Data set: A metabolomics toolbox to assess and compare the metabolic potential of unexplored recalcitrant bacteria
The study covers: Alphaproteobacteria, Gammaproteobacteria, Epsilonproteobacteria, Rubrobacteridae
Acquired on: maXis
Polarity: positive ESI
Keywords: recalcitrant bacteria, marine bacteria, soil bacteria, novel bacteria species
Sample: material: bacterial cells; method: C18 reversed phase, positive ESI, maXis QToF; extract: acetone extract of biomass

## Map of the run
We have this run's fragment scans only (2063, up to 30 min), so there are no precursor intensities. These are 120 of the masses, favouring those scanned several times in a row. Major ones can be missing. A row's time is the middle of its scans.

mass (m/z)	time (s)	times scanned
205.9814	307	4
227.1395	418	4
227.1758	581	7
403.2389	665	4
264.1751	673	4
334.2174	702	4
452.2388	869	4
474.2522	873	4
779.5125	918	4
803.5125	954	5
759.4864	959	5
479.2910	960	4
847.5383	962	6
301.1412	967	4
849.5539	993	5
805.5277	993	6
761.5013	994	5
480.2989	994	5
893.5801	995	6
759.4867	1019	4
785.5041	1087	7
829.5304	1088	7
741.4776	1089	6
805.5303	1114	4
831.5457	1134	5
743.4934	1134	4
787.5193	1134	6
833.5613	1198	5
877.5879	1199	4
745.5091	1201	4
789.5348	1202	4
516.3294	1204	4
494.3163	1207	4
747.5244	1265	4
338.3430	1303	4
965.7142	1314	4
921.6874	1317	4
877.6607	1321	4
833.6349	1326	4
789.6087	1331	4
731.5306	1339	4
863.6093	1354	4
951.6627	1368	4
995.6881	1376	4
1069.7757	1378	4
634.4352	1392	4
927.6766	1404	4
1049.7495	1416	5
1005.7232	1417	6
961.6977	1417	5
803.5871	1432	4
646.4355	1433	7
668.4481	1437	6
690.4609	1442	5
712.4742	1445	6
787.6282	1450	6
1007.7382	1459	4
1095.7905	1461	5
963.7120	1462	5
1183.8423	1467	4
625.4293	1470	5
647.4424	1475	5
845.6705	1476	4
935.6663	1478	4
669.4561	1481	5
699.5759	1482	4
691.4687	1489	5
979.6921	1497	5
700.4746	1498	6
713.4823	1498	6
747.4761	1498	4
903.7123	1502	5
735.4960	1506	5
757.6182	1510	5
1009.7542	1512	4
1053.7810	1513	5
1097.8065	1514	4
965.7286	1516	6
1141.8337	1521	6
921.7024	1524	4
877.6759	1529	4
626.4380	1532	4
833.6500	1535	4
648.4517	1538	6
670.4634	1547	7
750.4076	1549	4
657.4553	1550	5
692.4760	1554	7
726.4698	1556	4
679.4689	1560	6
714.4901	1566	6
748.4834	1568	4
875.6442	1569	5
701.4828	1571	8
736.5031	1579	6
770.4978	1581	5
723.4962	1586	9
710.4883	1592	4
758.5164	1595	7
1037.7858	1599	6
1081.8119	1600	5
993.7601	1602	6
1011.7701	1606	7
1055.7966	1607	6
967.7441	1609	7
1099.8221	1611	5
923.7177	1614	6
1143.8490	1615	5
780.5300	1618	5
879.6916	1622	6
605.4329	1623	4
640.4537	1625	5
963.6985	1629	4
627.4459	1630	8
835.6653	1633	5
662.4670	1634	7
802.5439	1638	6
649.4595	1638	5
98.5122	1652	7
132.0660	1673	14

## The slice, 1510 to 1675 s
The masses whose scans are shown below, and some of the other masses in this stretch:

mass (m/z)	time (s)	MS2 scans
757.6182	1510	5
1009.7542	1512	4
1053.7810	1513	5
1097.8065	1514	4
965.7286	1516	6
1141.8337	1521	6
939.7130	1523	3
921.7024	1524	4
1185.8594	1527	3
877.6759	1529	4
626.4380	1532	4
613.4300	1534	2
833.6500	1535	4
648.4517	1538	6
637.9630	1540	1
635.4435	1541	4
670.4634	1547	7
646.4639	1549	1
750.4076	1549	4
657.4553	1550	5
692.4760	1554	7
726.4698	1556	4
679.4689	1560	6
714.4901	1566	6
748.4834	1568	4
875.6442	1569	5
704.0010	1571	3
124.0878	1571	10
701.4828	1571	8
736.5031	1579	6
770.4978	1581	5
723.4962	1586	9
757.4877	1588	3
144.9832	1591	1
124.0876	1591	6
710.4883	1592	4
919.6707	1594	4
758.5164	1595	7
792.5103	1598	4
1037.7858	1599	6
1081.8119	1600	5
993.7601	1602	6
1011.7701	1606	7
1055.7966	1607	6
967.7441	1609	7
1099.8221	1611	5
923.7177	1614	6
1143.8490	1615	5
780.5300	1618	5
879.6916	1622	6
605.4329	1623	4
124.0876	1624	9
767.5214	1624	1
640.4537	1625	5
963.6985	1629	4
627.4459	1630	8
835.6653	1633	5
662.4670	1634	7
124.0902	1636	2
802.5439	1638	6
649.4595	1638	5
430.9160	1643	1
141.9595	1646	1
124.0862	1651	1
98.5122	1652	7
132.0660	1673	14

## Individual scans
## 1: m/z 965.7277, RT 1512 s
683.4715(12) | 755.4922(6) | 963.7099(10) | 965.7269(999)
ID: Tentatively CCCCCCCCC=CCCCCCCCC(=O)OCCOCCOCCOCCOCCOCCOCCOCCOCCOC(=O)CCCCCCCC=CCCCCCCCC or a related isomer (C54H102O12, [M+Na]+). A better scan would help confirm this. Confidence 0.67.
Annotated peaks:
- 683.4715: C36H68NaO10+
- 755.4922: C39H72NaO12+
- 965.7269: C54H102NaO12+ (precursor)

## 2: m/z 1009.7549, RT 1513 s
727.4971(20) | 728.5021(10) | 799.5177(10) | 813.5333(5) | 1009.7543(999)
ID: Ion C56H106NaO13+, likely [M+Na]+ of C56H106O13; structure open. A better scan would help confirm this. Confidence 0.70.
Chance of each structure for C56H106O13 [M+Na]+:
- CCCCCCCCC=CCCCCCCCC(=O)OCCOCCOCCOCCOCCOCCOCCOCCOCCOCCOC(=O)CCCCCCCC=CCCCCCCCC (in silico): 0.13
- none of these: 0.87
Annotated peaks:
- 727.4971: C38H72NaO11+
- 799.5177: C41H76NaO13+
- 813.5333: C42H78NaO13+
- 1009.7543: C56H106NaO13+ (precursor)

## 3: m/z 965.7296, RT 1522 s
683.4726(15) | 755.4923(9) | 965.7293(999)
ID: Tentatively CCCCCCCCC=CCCCCCCCC(=O)OCCOCCOCCOCCOCCOCCOCCOCCOCCOC(=O)CCCCCCCC=CCCCCCCCC or a related isomer (C54H102O12, [M+Na]+). A better scan would help confirm this. Confidence 0.67.
Annotated peaks:
- 755.4923: C39H72NaO12+
- 965.7293: C54H102NaO12+ (precursor)

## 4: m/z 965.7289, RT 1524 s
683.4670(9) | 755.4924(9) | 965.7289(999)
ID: Tentatively CCCCCCCCC=CCCCCCCCC(=O)OCCOCCOCCOCCOCCOCCOCCOCCOCCOC(=O)CCCCCCCC=CCCCCCCCC or a related isomer (C54H102O12, [M+Na]+). A better scan would help confirm this. Confidence 0.67.
Annotated peaks:
- 755.4924: C39H72NaO12+
- 965.7289: C54H102NaO12+ (precursor)

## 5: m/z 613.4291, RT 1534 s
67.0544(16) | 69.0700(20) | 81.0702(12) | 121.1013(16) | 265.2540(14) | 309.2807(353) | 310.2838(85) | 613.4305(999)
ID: Ion C32H62NaO9+, likely [M+Na]+ of C32H62O9; structure open. Confidence 0.78.
Chance of each structure for C32H62O9 [M+Na]+:
- CCCCCCCCC=CCCCCCCCC(=O)OCCOCCOCCOCCOCCOCCOCCO (in silico): 0.20
- none of these: 0.80
Annotated peaks:
- 67.0544: C5H7+
- 69.0700: C5H9+
- 121.1013: C9H13+
- 265.2540: C18H33O+
- 309.2807: C20H37O2+
- 613.4305: C32H62NaO9+ (precursor)

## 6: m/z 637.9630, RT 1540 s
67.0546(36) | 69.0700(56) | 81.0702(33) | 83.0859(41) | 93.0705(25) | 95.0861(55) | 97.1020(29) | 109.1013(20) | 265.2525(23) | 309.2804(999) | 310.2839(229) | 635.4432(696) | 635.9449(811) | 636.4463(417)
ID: Low-mass fragments fit 95.0861 C7H11+, 69.0700 C5H9+. No formula scored well. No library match.

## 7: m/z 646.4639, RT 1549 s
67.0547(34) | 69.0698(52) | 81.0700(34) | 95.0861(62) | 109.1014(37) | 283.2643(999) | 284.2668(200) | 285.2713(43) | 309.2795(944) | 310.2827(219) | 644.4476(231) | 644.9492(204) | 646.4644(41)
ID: Low-mass fragments fit 95.0861 C7H11+, 69.0698 C5H9+. Tentative formulas, best first: C45H60NO2+ 0.44. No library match.

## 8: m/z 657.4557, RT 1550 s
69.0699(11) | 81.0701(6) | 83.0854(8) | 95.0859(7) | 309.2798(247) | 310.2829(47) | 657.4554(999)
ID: Tentatively CCCCCCCCC=CCCCCCCCC(=O)OCCOCCOCCOCCOCCOCCOCCOCCO or a related isomer (C34H66O10, [M+Na]+). Confidence 0.64.
Annotated peaks:
- 69.0699: C5H9+
- 309.2798: C20H37O2+
- 657.4554: C34H66NaO10+ (precursor)

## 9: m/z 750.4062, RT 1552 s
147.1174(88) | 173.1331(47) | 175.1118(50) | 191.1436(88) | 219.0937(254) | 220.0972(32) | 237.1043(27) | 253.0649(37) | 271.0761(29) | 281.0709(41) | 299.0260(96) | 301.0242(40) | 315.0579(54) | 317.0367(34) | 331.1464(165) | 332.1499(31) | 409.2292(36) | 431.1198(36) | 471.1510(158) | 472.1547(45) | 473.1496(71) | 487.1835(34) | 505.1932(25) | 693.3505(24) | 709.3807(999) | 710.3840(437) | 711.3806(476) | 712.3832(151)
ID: Low-mass fragments fit 147.1174 C11H15+. Tentative formulas, best first: C32H65NO16P+ 0.18. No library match.

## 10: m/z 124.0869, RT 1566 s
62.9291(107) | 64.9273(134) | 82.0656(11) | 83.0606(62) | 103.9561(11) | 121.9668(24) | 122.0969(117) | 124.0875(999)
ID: Tentative composition C6H10N3+.

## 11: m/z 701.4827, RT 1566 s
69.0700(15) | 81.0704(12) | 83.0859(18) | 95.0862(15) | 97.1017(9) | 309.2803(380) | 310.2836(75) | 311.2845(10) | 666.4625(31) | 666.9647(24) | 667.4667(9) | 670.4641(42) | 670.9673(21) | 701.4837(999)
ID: Tentatively CCCCCCCCC=CCCCCCCCC(=O)OCCOCCOCCOCCOCCOCCOCCOCCOCCO or a related isomer (C36H70O11, [M+Na]+). Confidence 0.59.
Annotated peaks:
- 83.0859: C6H11+
- 95.0862: C7H11+
- 309.2803: C20H37O2+
- 701.4837: C36H70NaO11+ (precursor)

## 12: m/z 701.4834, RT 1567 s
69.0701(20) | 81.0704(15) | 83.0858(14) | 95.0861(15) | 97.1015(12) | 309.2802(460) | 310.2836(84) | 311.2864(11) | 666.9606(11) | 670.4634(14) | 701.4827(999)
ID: Tentatively CCCCCCCCC=CCCCCCCCC(=O)OCCOCCOCCOCCOCCOCCOCCOCCOCCO or a related isomer (C36H70O11, [M+Na]+). Confidence 0.59.
Annotated peaks:
- 69.0701: C5H9+
- 309.2802: C20H37O2+
- 701.4827: C36H70NaO11+ (precursor)

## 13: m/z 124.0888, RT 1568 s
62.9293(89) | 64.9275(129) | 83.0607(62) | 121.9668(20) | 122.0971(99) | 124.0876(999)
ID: Low-mass fragments fit 83.0607 C4H7N2+. No formula scored well. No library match.

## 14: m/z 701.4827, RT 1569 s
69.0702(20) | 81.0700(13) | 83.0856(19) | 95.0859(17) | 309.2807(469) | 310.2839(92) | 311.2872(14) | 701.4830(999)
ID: No formula scored well. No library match.

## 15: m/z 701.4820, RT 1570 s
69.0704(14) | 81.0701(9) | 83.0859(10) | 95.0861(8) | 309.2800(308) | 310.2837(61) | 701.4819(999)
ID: No formula scored well. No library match.

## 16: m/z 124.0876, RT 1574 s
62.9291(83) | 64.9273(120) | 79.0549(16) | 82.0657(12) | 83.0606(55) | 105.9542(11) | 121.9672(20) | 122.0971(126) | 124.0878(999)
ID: Tentative composition C6H10N3+.

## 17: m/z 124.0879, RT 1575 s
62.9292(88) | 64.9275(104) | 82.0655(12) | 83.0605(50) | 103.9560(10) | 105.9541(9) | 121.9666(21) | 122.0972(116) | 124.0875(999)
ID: Tentative composition C6H10N3+.

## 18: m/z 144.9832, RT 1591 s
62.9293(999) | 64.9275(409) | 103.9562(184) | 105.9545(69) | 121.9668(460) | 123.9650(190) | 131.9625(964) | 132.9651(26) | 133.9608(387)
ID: Reads as inorganic or metal-containing ion. Confidence 0.80.

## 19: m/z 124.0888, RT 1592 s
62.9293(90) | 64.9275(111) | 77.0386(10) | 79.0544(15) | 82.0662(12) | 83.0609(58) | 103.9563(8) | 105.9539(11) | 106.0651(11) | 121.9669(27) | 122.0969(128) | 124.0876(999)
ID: Low-mass fragments fit 83.0609 C4H7N2+, 79.0544 C6H7+, 77.0386 C6H5+. No formula scored well. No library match.

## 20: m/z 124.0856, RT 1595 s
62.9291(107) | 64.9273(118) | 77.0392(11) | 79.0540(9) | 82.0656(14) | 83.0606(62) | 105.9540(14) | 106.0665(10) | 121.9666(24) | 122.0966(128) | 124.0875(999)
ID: Low-mass fragments fit 83.0606 C4H7N2+, 82.0656 C5H8N+, 79.0540 C6H7+, 77.0392 C6H5+. No formula scored well. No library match.

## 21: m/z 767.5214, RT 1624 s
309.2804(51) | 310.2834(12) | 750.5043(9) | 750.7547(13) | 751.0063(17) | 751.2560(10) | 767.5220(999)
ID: Tentative composition C41H77NaO9P+. A better scan would help confirm this.

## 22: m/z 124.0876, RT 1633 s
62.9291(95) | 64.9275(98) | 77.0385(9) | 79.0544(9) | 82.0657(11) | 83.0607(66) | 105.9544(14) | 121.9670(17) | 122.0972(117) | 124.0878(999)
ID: Tentative composition C6H10N3+.

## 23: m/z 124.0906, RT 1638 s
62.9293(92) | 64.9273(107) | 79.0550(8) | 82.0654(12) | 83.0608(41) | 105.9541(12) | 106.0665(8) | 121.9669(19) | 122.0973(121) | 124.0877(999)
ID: Low-mass fragments fit 79.0550 C6H7+. No formula scored well. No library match.

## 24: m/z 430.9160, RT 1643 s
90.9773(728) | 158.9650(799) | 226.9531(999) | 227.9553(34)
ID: Reads as salt cluster ion. Confidence 0.80.

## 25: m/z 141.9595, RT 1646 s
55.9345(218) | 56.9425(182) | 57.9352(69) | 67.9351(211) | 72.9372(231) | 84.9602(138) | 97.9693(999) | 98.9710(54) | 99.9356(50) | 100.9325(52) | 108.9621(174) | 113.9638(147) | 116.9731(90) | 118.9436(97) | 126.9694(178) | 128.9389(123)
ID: Reads as inorganic or metal-containing ion. Confidence 0.80.

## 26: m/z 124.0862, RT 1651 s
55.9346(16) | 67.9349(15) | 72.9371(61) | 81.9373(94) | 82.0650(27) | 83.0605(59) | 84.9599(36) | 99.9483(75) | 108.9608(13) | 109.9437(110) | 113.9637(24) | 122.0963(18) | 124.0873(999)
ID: Low-mass fragments fit 83.0605 C4H7N2+, 82.0650 C5H8N+. No formula scored well. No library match.

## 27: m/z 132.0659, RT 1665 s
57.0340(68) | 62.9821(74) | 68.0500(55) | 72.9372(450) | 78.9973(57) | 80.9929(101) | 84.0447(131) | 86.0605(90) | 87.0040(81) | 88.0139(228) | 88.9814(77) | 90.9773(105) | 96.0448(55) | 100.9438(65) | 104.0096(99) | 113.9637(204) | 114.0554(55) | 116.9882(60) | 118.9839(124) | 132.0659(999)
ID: Ion formula C5H10NO3+; adduct and structure open. A better scan would help confirm this. Much of the strong signal is not assigned to this ion.

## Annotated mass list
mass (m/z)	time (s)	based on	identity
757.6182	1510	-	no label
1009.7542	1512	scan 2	probably C56H106O13 [M+Na]+, in a PEG-type series, so probably a contaminant
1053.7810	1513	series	likely an ethoxylated polymer, in a series with steps of C2H4O
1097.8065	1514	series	likely an ethoxylated polymer, in a series with steps of C2H4O
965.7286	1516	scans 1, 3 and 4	tentatively CCCCCCCCC=CCCCCCCCC(=O)OCCOCCOCCOCCOCCOCCOCCOCCOCCOC(=O)CCCCCCCC=CCCCCCCCC or an isomer, C54H102O12 [M+Na]+, usually a lab contaminant
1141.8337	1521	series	likely an ethoxylated polymer, in a series with steps of C2H4O
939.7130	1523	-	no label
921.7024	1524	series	likely an ethoxylated polymer, in a series with steps of C2H4O
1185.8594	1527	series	likely an ethoxylated polymer, in a series with steps of C2H4O
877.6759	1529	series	likely an ethoxylated polymer, in a series with steps of C2H4O
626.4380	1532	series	likely an ethoxylated polymer, in a series with steps of C2H4O
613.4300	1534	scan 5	probably C32H62O9 [M+Na]+, in a PEG-type series, so probably a contaminant
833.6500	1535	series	likely an ethoxylated polymer, in a series with steps of C2H4O
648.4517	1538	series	likely an ethoxylated polymer, in a series with steps of C2H4O
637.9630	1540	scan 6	no label
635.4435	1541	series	likely an ethoxylated polymer, in a series with steps of C2H4O
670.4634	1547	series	likely an ethoxylated polymer, in a series with steps of C2H4O
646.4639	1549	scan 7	no label
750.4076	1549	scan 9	no label
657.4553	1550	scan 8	tentatively CCCCCCCCC=CCCCCCCCC(=O)OCCOCCOCCOCCOCCOCCOCCOCCO or an isomer, C34H66O10 [M+Na]+, usually a lab contaminant
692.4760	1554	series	likely an ethoxylated polymer, in a series with steps of C2H4O
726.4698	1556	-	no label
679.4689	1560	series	likely an ethoxylated polymer, in a series with steps of C2H4O
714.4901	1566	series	likely an ethoxylated polymer, in a series with steps of C2H4O
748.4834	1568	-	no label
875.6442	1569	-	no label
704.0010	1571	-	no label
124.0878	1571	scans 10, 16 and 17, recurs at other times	tentatively C6H10N3+ (perhaps background, or a peak's tail)
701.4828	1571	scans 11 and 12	tentatively CCCCCCCCC=CCCCCCCCC(=O)OCCOCCOCCOCCOCCOCCOCCOCCOCCO or an isomer, C36H70O11 [M+Na]+, usually a lab contaminant
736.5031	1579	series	likely an ethoxylated polymer, in a series with steps of C2H4O
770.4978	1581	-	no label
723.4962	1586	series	likely an ethoxylated polymer, in a series with steps of C2H4O
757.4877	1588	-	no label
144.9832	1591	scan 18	probably an inorganic or metal-containing ion
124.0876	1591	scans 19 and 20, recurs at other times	no label (perhaps background, or a peak's tail)
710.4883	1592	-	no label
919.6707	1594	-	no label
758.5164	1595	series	likely an ethoxylated polymer, in a series with steps of C2H4O
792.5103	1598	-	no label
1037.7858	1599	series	likely an ethoxylated polymer, in a series with steps of C2H4O
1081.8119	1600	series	likely an ethoxylated polymer, in a series with steps of C2H4O
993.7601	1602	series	likely an ethoxylated polymer, in a series with steps of C2H4O
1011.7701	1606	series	likely an ethoxylated polymer, in a series with steps of C2H4O
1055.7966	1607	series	likely an ethoxylated polymer, in a series with steps of C2H4O
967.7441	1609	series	likely an ethoxylated polymer, in a series with steps of C2H4O
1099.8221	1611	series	likely an ethoxylated polymer, in a series with steps of C2H4O
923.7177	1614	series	likely an ethoxylated polymer, in a series with steps of C2H4O
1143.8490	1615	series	likely an ethoxylated polymer, in a series with steps of C2H4O
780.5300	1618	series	likely an ethoxylated polymer, in a series with steps of C2H4O
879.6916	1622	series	likely an ethoxylated polymer, in a series with steps of C2H4O
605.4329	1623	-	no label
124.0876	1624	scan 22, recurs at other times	tentatively C6H10N3+ (perhaps background, or a peak's tail)
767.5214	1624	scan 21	tentatively C41H77NaO9P+
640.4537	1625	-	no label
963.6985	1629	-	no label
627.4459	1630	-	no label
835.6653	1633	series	likely an ethoxylated polymer, in a series with steps of C2H4O
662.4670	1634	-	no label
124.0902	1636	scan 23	no label
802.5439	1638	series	likely an ethoxylated polymer, in a series with steps of C2H4O
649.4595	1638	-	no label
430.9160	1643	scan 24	probably a salt cluster ion
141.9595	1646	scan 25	probably an inorganic or metal-containing ion
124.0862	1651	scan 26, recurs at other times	no label (perhaps background, or a peak's tail)
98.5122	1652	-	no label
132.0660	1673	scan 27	probably C5H10NO3+ (the spectrum may be mixed)